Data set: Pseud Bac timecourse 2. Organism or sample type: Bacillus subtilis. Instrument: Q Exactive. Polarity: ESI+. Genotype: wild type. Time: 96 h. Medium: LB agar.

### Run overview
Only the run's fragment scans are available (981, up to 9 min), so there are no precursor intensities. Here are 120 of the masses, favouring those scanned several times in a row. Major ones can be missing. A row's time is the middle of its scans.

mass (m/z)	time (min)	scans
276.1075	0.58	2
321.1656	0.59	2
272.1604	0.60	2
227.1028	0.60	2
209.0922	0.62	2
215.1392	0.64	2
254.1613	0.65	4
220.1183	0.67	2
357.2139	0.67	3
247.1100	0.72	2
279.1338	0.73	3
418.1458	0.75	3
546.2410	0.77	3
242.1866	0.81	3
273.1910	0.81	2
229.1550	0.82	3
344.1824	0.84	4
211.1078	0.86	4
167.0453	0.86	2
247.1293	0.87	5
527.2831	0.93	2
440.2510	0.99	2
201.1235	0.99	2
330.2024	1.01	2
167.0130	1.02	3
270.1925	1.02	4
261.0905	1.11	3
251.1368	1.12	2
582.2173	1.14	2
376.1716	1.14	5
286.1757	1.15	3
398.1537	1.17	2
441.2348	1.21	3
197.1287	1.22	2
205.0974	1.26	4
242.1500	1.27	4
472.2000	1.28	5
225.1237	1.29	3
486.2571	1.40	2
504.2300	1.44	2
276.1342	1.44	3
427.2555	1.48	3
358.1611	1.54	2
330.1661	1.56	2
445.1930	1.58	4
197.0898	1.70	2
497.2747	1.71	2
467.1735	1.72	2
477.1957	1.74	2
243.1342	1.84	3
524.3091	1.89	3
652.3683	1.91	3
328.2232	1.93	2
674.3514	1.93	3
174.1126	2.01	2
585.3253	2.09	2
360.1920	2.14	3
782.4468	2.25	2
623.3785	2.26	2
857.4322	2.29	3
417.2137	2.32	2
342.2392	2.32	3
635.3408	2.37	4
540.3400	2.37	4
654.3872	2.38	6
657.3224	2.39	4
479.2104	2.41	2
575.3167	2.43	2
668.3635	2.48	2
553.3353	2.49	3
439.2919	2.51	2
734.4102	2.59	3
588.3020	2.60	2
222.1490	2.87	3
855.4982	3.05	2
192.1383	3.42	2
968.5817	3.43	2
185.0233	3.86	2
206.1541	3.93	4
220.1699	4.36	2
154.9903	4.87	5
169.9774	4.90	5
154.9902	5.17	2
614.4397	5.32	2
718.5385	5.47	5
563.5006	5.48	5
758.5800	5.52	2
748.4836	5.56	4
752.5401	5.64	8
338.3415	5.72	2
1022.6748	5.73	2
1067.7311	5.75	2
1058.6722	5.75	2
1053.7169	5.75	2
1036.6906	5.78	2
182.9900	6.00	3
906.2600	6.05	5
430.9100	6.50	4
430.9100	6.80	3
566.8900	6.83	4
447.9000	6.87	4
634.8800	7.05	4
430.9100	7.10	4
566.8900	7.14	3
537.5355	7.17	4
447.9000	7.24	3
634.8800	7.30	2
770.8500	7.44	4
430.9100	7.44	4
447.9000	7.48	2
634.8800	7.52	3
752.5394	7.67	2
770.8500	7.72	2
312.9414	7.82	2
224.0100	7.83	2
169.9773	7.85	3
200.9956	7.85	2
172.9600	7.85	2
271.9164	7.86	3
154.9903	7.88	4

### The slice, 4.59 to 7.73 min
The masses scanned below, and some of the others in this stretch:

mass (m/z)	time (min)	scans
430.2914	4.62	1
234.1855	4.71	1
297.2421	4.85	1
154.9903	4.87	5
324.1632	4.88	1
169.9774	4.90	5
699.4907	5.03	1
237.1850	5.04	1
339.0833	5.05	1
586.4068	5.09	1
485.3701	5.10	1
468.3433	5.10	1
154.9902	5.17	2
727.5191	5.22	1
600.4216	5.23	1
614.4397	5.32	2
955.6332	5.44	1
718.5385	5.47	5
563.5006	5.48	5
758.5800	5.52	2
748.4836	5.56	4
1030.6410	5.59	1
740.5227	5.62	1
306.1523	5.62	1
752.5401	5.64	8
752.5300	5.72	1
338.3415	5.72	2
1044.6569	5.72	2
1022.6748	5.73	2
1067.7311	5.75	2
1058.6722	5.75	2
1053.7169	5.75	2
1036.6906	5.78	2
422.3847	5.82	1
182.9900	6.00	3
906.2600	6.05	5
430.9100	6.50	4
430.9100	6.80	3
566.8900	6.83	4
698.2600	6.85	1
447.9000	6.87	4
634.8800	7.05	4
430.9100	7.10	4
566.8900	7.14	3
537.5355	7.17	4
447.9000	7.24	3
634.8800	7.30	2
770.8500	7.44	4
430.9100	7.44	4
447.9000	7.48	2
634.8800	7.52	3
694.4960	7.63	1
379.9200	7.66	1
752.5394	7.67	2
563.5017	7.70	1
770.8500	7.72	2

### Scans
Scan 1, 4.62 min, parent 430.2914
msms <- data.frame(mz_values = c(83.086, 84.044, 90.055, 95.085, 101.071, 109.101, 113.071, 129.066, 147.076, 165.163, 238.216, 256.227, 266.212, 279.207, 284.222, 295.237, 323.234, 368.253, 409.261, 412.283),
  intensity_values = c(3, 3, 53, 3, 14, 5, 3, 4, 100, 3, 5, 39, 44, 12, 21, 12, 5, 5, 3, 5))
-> C21H40N3O6+; most likely C21H39N3O6 as [M+H]+. No structure assigned. (p = 0.93). Likely class: Carboxylic acids and derivatives.
Fragment ions: m/z 90.055 C3H8NO2+; m/z 101.071 C4H9N2O+; m/z 109.101 C8H13+; m/z 129.066 C5H9N2O2+; m/z 147.076 C5H11N2O3+; m/z 238.216 C15H28NO+; m/z 256.227 C15H30NO2+; m/z 266.212 C16H28NO2+; m/z 279.207 C16H27N2O2+; m/z 284.222 C16H30NO3+; m/z 295.237 C17H31N2O2+; m/z 323.234 C18H31N2O3+; m/z 368.253 C19H34N3O4+ (C2H6O2 lost)
Candidates for C21H39N3O6 [M+H]+, with the chance of each: 16% CCCCCCCCCCCC(=O)NC(C(=O)NCC(=O)NC(C)C(=O)O)C(C)O (in silico); 84% none of these

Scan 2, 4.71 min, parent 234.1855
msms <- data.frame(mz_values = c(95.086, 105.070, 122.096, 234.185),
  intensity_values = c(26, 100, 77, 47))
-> C15H24NO+; most likely C15H23NO as [M+H]+. No structure assigned. (p = 0.97).
Fragment ions: m/z 95.086 C7H11+; m/z 105.070 C8H9+; m/z 122.096 C8H12N+; m/z 234.185 C15H24NO+ (precursor)
Candidates for C15H23NO [M+H]+, with the chance of each: 16% 5-methyl-N-(2-phenylethyl)hexanamide, CC(C)CCCC(=O)NCCc1ccccc1; 8% 4-methyl-N-(2-phenylethyl)hexanamide, CCC(C)CCC(=O)NCCc1ccccc1; 76% none of these

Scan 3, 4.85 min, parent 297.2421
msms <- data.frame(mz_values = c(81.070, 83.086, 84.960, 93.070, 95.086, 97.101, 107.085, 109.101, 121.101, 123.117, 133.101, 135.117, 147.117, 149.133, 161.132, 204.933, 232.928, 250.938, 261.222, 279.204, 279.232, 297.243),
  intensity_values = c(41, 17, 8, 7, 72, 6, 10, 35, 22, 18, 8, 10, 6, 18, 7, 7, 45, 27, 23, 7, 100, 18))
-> Composition C18H33O3+; not identified further. (p = 1.00).
Fragment ions: m/z 81.070 C6H9+; m/z 83.086 C6H11+; m/z 93.070 C7H9+; m/z 95.086 C7H11+; m/z 97.101 C7H13+; m/z 107.085 C8H11+; m/z 109.101 C8H13+; m/z 121.101 C9H13+; m/z 123.117 C9H15+; m/z 133.101 C10H13+; m/z 135.117 C10H15+; m/z 147.117 C11H15+; m/z 149.133 C11H17+; m/z 161.132 C12H17+; m/z 261.222 C18H29O+ (2 H2O lost); m/z 279.232 C18H31O2+ (H2O lost); m/z 297.243 C18H33O3+ (precursor)

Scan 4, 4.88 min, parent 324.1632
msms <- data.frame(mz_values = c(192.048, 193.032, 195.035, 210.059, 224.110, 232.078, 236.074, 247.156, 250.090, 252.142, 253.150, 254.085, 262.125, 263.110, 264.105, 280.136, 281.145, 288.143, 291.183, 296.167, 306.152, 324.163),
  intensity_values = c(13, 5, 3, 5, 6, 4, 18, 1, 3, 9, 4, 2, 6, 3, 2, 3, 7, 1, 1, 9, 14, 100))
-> C17H26NO3S+; most likely C17H25NO3S as [M+H]+. No structure assigned. (p = 0.88).
Fragment ions: m/z 192.048 C10H10NOS+; m/z 193.032 C10H9O2S+; m/z 195.035 C9H9NO2S+•; m/z 210.059 C10H12NO2S+; m/z 224.110 C12H18NOS+; m/z 236.074 C12H14NO2S+ (C5H12O lost); m/z 250.090 C13H16NO2S+ (C4H10O lost); m/z 252.142 C14H22NOS+ (C3H4O2 lost); m/z 253.150 C14H23NOS+•; m/z 254.085 C12H16NO3S+ (C5H10 lost); m/z 263.110 C15H19O2S+ (C2H7NO lost); m/z 264.105 C14H18NO2S+ (C3H8O lost); m/z 280.136 C15H22NO2S+ (C2H4O lost); m/z 281.145 C15H23NO2S+•; m/z 288.143 C17H22NOS+ (2 H2O lost); m/z 296.167 C16H26NO2S+ (CO lost); m/z 306.152 C17H24NO2S+ (H2O lost); m/z 324.163 C17H26NO3S+ (precursor)

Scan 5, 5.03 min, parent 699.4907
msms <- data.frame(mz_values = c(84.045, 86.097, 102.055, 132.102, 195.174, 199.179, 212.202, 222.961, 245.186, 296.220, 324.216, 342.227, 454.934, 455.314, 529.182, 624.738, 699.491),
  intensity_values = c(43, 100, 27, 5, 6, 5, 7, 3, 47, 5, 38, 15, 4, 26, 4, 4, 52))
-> C36H67N4O9+; most likely C36H66N4O9 as [M+H]+. No structure assigned. (p = 0.86). Likely class: Carboxylic acids and derivatives.
Fragment ions: m/z 84.045 C4H6NO+; m/z 86.097 C5H12N+; m/z 102.055 C4H8NO2+; m/z 132.102 C6H14NO2+; m/z 195.174 C13H23O+; m/z 212.202 C13H26NO+; m/z 245.186 C12H25N2O3+; m/z 342.227 C18H32NO5+; m/z 699.491 C36H67N4O9+ (precursor)
Candidates for C36H66N4O9 [M+H]+, with the chance of each: 10% CC(C)CCCCCCCC(O)CC(=O)NC(CCC(=O)O)C(=O)NC(CC(C)C)C(=O)NC(CC(C)C)C(=O)NC(CC(C)C)C(=O)O (in silico); 90% none of these

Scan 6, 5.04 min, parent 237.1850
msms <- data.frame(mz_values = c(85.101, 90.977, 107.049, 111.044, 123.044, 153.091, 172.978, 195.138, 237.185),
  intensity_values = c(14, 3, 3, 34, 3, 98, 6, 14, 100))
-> Level 2: 2-n-hexyl-5-n-propylresorcinol | C15H24O2 | [M+H]+ | CCCCCCc1c(O)cc(CCC)cc1O.
Fragment ions: m/z 85.101 C6H13+ (*CCCCCC); m/z 107.049 C7H7O+; m/z 111.044 C6H7O2+; m/z 123.044 C7H7O2+; m/z 153.091 C9H13O2+ (*c1c(O)cc(CCC)cc1O); m/z 195.138 C12H19O2+ (C3H6 lost); m/z 237.185 C15H25O2+ (precursor)

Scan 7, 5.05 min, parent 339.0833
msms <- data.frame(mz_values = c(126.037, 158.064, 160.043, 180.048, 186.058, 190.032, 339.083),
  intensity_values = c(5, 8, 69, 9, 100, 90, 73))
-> Level 3: C15H18N2O3S2 | [M+H]+ | Pyochelin Methyl Ester or isomer | COC(=O)C1CSC(C2CSC(c3ccccc3O)=N2)N1C. Class: Carboxylic acids and derivatives.
Fragment ions: m/z 126.037 C6H8NS+; m/z 158.064 C7H12NOS+; m/z 160.043 C6H10NO2S+; m/z 180.048 C9H10NOS+; m/z 186.058 C8H12NO2S+; m/z 190.032 C10H8NOS+; m/z 339.083 C15H19N2O3S2+ (precursor)

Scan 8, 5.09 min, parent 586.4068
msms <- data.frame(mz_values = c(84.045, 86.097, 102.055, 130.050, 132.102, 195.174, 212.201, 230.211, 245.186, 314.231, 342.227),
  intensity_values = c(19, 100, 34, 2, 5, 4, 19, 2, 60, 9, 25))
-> C30H56N3O8+; most likely C30H55N3O8 as [M+H]+. No structure assigned. (p = 0.99).
Fragment ions: m/z 84.045 C4H6NO+; m/z 86.097 C5H12N+; m/z 102.055 C4H8NO2+; m/z 132.102 C6H14NO2+; m/z 195.174 C13H23O+; m/z 212.201 C13H26NO+; m/z 245.186 C12H25N2O3+; m/z 342.227 C18H32NO5+

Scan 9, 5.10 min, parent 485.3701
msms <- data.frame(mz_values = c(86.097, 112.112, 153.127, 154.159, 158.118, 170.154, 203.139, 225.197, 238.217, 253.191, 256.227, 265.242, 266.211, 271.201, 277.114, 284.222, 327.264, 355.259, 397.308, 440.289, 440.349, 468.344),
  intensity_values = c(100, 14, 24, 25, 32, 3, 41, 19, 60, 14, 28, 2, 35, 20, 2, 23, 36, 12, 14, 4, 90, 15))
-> C25H49N4O5+; most likely C25H45N3O5 as [M+NH4]+. No structure assigned. (p = 0.99).
Fragment ions: m/z 86.097 C5H12N+; m/z 112.112 C7H14N+; m/z 153.127 C10H17O+; m/z 154.159 C10H20N+; m/z 158.118 C8H16NO2+; m/z 203.139 C9H19N2O3+; m/z 225.197 C13H25N2O+; m/z 238.217 C15H28NO+; m/z 253.191 C14H25N2O2+; m/z 256.227 C15H30NO2+; m/z 266.211 C16H28NO2+; m/z 271.201 C14H27N2O3+; m/z 284.222 C16H30NO3+; m/z 327.264 C18H35N2O3+; m/z 355.259 C19H35N2O4+; m/z 397.308 C22H41N2O4+ (C3H8N2O lost); m/z 440.349 C24H46N3O4+ (CH3NO lost); m/z 468.344 C25H46N3O5+ (NH3 lost)
Candidates for C25H45N3O5 [M+NH4]+, with the chance of each: 13% CCCCCCCC1CC(=O)NC(CC(C)C)C(=O)NC(CC(C)C)C(=O)NC(C)C(=O)O1 (in silico); 6% CCCCCCCC1CC(=O)NC(CC(C)C)C(=O)NC(C)C(=O)NC(CC(C)C)C(=O)O1 (in silico); 81% none of these

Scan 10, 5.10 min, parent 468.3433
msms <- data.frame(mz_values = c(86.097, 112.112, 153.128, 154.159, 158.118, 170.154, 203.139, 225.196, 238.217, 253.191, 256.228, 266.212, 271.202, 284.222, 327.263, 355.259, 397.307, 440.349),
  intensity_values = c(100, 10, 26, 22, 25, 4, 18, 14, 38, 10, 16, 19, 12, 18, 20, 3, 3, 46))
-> Elutes with scan 9, and together they fit one molecule, C25H45N3O5, as [M+NH4]+ there and [M+H]+ here. The ion is then C25H46N3O5+.
Fragment ions: m/z 112.112 C7H14N+; m/z 153.128 C10H17O+; m/z 154.159 C10H20N+; m/z 158.118 C8H16NO2+; m/z 170.154 C10H20NO+; m/z 203.139 C9H19N2O3+; m/z 225.196 C13H25N2O+; m/z 238.217 C15H28NO+; m/z 253.191 C14H25N2O2+; m/z 256.228 C15H30NO2+; m/z 266.212 C16H28NO2+; m/z 271.202 C14H27N2O3+; m/z 284.222 C16H30NO3+; m/z 327.263 C18H35N2O3+; m/z 355.259 C19H35N2O4+; m/z 397.307 C22H41N2O4+ (C3H5NO lost); m/z 440.349 C24H46N3O4+ (CO lost)

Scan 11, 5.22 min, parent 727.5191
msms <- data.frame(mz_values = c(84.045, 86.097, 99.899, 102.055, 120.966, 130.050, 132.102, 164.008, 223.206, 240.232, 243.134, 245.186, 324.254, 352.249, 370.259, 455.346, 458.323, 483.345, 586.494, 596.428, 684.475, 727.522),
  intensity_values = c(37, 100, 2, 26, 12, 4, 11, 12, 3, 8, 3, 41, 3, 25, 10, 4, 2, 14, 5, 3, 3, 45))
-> Low-mass fragments fit 132.102 C6H14NO2+, 102.055 C4H8NO2+, 86.097 C5H12N+, 84.045 C4H6NO+. Often a marker: 86.097 (leucine or isoleucine immonium), 84.045 (glutamate or glutamine fragment); isomers are possible.

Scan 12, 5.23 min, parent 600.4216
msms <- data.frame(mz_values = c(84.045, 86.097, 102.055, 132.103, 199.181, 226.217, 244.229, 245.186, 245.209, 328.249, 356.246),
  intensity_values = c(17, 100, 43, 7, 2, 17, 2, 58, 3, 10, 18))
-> C31H58N3O8+; most likely C31H57N3O8 as [M+H]+. No structure assigned. (p = 0.99).
Fragment ions: m/z 84.045 C4H6NO+; m/z 86.097 C5H12N+; m/z 102.055 C4H8NO2+; m/z 132.103 C6H14NO2+; m/z 226.217 C14H28NO+; m/z 245.186 C12H25N2O3+; m/z 328.249 C18H34NO4+

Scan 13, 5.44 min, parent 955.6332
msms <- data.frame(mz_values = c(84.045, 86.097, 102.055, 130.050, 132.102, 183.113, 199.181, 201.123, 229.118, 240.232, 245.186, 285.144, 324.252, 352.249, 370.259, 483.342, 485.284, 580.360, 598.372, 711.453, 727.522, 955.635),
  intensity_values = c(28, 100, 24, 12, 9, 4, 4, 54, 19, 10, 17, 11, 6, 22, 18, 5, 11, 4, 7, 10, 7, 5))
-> Low-mass fragments fit 132.102 C6H14NO2+, 130.050 C5H8NO3+, 102.055 C4H8NO2+, 86.097 C5H12N+, 84.045 C4H6NO+. Often a marker: 86.097 (leucine or isoleucine immonium), 84.045 (glutamate or glutamine fragment); isomers are possible.

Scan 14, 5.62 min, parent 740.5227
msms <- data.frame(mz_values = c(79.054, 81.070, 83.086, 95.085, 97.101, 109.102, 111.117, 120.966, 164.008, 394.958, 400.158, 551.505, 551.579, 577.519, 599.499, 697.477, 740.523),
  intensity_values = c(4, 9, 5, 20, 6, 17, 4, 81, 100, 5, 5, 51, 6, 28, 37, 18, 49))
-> C39H76NNaO8P+; most likely C39H76NO8P as [M+Na]+. No structure assigned. (p = 0.86). Likely class: Glycerophospholipids.
Fragment ions: m/z 79.054 C6H7+; m/z 81.070 C6H9+; m/z 83.086 C6H11+; m/z 95.085 C7H11+; m/z 97.101 C7H13+; m/z 109.102 C8H13+; m/z 164.008 C2H8NNaO4P+; m/z 551.505 C35H67O4+; m/z 697.477 C37H71NaO8P+ (C2H5N lost); m/z 740.523 C39H76NNaO8P+ (precursor)

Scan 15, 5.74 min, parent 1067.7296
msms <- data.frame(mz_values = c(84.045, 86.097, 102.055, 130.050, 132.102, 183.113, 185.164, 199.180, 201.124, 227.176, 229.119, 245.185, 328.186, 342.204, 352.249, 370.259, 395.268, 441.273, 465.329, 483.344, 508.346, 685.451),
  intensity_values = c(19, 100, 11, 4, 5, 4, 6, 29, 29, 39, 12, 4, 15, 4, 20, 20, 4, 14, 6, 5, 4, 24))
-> C54H99N8O13+; most likely C54H95N7O13 as [M+NH4]+. No structure assigned. (p = 0.96). Likely class: Peptidomimetics.
Fragment ions: m/z 84.045 C4H6NO+; m/z 86.097 C5H12N+; m/z 102.055 C4H8NO2+; m/z 130.050 C5H8NO3+; m/z 132.102 C6H14NO2+; m/z 183.113 C9H15N2O2+; m/z 185.164 C10H21N2O+; m/z 199.180 C11H23N2O+; m/z 201.124 C9H17N2O3+; m/z 227.176 C12H23N2O2+; m/z 229.119 C10H17N2O4+; m/z 328.186 C15H26N3O5+
Candidates for C54H95N7O13 [M+NH4]+, with the chance of each: 10% Surfactin D, CC(C)CCCCCCCCCCC1CC(=O)NC(CCC(=O)O)C(=O)NC(CC(C)C)C(=O)NC(CC(C)C)C(=O)NC(C(C)C)C(=O)NC(CC(=O)O)C(=O)NC(CC(C)C)C(=O)NC(CC(C)C)C(=O)O1; 90% none of these

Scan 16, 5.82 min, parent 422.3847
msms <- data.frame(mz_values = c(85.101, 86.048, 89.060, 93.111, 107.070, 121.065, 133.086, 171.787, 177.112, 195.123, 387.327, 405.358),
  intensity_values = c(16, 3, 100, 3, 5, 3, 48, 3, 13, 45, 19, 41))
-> [M+NH4]+ of C23H48O5; a weak lead is 2-[2-[2-(2-pentadecoxyethoxy)ethoxy]ethoxy]ethanol, CCCCCCCCCCCCCCCOCCOCCOCCOCCO or something close to it. (p = 0.69). Likely class: Organooxygen compounds.
Fragment ions: m/z 85.101 C6H13+; m/z 107.070 C4H11O3+; m/z 195.123 C8H19O5+; m/z 405.358 C23H49O5+ (NH3 lost)

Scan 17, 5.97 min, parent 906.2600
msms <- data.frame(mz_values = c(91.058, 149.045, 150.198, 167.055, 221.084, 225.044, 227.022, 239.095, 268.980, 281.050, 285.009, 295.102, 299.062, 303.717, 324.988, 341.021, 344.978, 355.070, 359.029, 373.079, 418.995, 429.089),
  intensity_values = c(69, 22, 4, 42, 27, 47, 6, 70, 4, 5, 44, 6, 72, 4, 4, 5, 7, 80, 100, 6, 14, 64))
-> Likely siloxane background ion. (p = 0.95)

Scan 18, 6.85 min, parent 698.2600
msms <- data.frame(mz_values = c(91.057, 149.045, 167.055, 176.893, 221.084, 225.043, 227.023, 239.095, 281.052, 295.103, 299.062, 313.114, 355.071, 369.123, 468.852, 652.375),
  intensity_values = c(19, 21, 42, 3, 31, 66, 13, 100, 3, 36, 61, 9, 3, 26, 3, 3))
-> Likely siloxane background ion. (p = 0.95)

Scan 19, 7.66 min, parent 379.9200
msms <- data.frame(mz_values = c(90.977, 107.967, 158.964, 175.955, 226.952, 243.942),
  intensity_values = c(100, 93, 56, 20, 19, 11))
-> Likely inorganic or metal-containing ion. (p = 0.80)

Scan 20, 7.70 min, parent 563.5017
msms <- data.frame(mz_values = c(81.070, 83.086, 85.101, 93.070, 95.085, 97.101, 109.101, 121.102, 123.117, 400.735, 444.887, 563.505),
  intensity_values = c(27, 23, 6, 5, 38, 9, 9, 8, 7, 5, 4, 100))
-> Best ion formula, uncertain: C36H67O4+. (p = 0.63).
Fragment ions: m/z 81.070 C6H9+; m/z 83.086 C6H11+; m/z 85.101 C6H13+; m/z 93.070 C7H9+; m/z 95.085 C7H11+; m/z 97.101 C7H13+; m/z 109.101 C8H13+; m/z 121.102 C9H13+; m/z 123.117 C9H15+; m/z 563.505 C36H67O4+ (precursor)

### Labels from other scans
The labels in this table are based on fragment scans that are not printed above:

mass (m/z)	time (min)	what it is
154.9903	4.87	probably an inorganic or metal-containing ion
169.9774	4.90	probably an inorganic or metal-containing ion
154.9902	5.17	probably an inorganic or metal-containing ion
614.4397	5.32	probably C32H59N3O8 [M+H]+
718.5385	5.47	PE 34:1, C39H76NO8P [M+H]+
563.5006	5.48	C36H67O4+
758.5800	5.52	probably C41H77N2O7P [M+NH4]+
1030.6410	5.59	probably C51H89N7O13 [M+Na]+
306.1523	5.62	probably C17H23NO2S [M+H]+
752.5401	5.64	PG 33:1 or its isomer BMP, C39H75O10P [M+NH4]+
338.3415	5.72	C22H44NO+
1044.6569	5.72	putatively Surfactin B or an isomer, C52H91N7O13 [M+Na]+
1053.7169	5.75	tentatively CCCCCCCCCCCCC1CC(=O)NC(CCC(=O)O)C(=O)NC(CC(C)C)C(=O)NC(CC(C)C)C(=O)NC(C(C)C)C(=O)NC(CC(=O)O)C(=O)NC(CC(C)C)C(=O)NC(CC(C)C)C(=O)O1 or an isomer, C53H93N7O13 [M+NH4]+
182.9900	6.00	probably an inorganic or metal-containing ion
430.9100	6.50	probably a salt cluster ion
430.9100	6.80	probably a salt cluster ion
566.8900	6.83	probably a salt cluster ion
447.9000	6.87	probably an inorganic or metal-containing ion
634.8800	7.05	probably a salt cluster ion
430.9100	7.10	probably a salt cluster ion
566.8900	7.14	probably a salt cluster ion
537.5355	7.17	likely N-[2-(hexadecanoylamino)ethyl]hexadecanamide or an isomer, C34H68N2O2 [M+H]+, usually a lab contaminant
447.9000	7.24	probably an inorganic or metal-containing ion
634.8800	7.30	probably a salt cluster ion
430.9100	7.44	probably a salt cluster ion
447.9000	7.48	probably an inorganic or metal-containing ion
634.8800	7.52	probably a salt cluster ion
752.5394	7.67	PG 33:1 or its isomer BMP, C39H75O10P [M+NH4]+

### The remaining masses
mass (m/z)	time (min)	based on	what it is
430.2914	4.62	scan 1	probably C21H39N3O6 [M+H]+
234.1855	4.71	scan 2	probably C15H23NO [M+H]+
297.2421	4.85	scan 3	C18H33O3+
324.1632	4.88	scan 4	probably C17H25NO3S [M+H]+
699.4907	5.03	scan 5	probably C36H66N4O9 [M+H]+
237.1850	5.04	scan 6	putatively 2-n-hexyl-5-n-propylresorcinol, C15H24O2 [M+H]+
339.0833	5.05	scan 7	tentatively Pyochelin Methyl Ester or an isomer, C15H18N2O3S2 [M+H]+
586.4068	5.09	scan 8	probably C30H55N3O8 [M+H]+
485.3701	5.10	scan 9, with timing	probably [M+NH4]+ of the molecule that gives 468.3433 (C25H45N3O5)
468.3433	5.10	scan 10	probably C25H45N3O5 [M+H]+
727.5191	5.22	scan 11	unknown
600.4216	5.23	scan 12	probably C31H57N3O8 [M+H]+
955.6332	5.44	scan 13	unknown
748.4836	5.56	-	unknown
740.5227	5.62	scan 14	probably C39H76NO8P [M+Na]+
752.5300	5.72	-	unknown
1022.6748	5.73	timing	probably [M+H]+ of the molecule that gives 1044.6569 (putatively Surfactin B or an isomer)
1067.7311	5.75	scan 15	probably C54H95N7O13 [M+NH4]+
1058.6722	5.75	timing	probably [M+Na]+ of the molecule that gives 1053.7169 (C53H93N7O13)
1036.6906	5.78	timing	probably [M+H]+ of the molecule that gives 1053.7169 (C53H93N7O13)
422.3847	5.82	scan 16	tentatively 2-[2-[2-(2-pentadecoxyethoxy)ethoxy]ethoxy]ethanol or an isomer, C23H48O5 [M+NH4]+, usually a lab contaminant
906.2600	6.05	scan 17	probably a siloxane background ion
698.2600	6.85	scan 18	probably a siloxane background ion
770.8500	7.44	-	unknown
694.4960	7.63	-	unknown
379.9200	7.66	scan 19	probably an inorganic or metal-containing ion
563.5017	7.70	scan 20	tentatively C36H67O4+
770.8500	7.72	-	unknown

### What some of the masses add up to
- At 5.10 min, 2 masses probably come from one molecule, C25H45N3O5: 468.3433 [M+H]+ and 485.3701 [M+NH4]+.
- At 5.72 min, 2 masses probably come from one molecule, putatively Surfactin B or an isomer (C52H91N7O13): 1044.6569 [M+Na]+ and 1022.6748 [M+H]+.
- At 5.75 min, 3 masses probably come from one molecule, tentatively CCCCCCCCCCCCC1CC(=O)NC(CCC(=O)O)C(=O)NC(CC(C)C)C(=O)NC(CC(C)C)C(=O)NC(C(C)C)C(=O)NC(CC(=O)O)C(=O)NC(CC(C)C)C(=O)NC(CC(C)C)C(=O)O1 or an isomer (C53H93N7O13): 1053.7169 [M+NH4]+, 1036.6906 [M+H]+ and 1058.6722 [M+Na]+.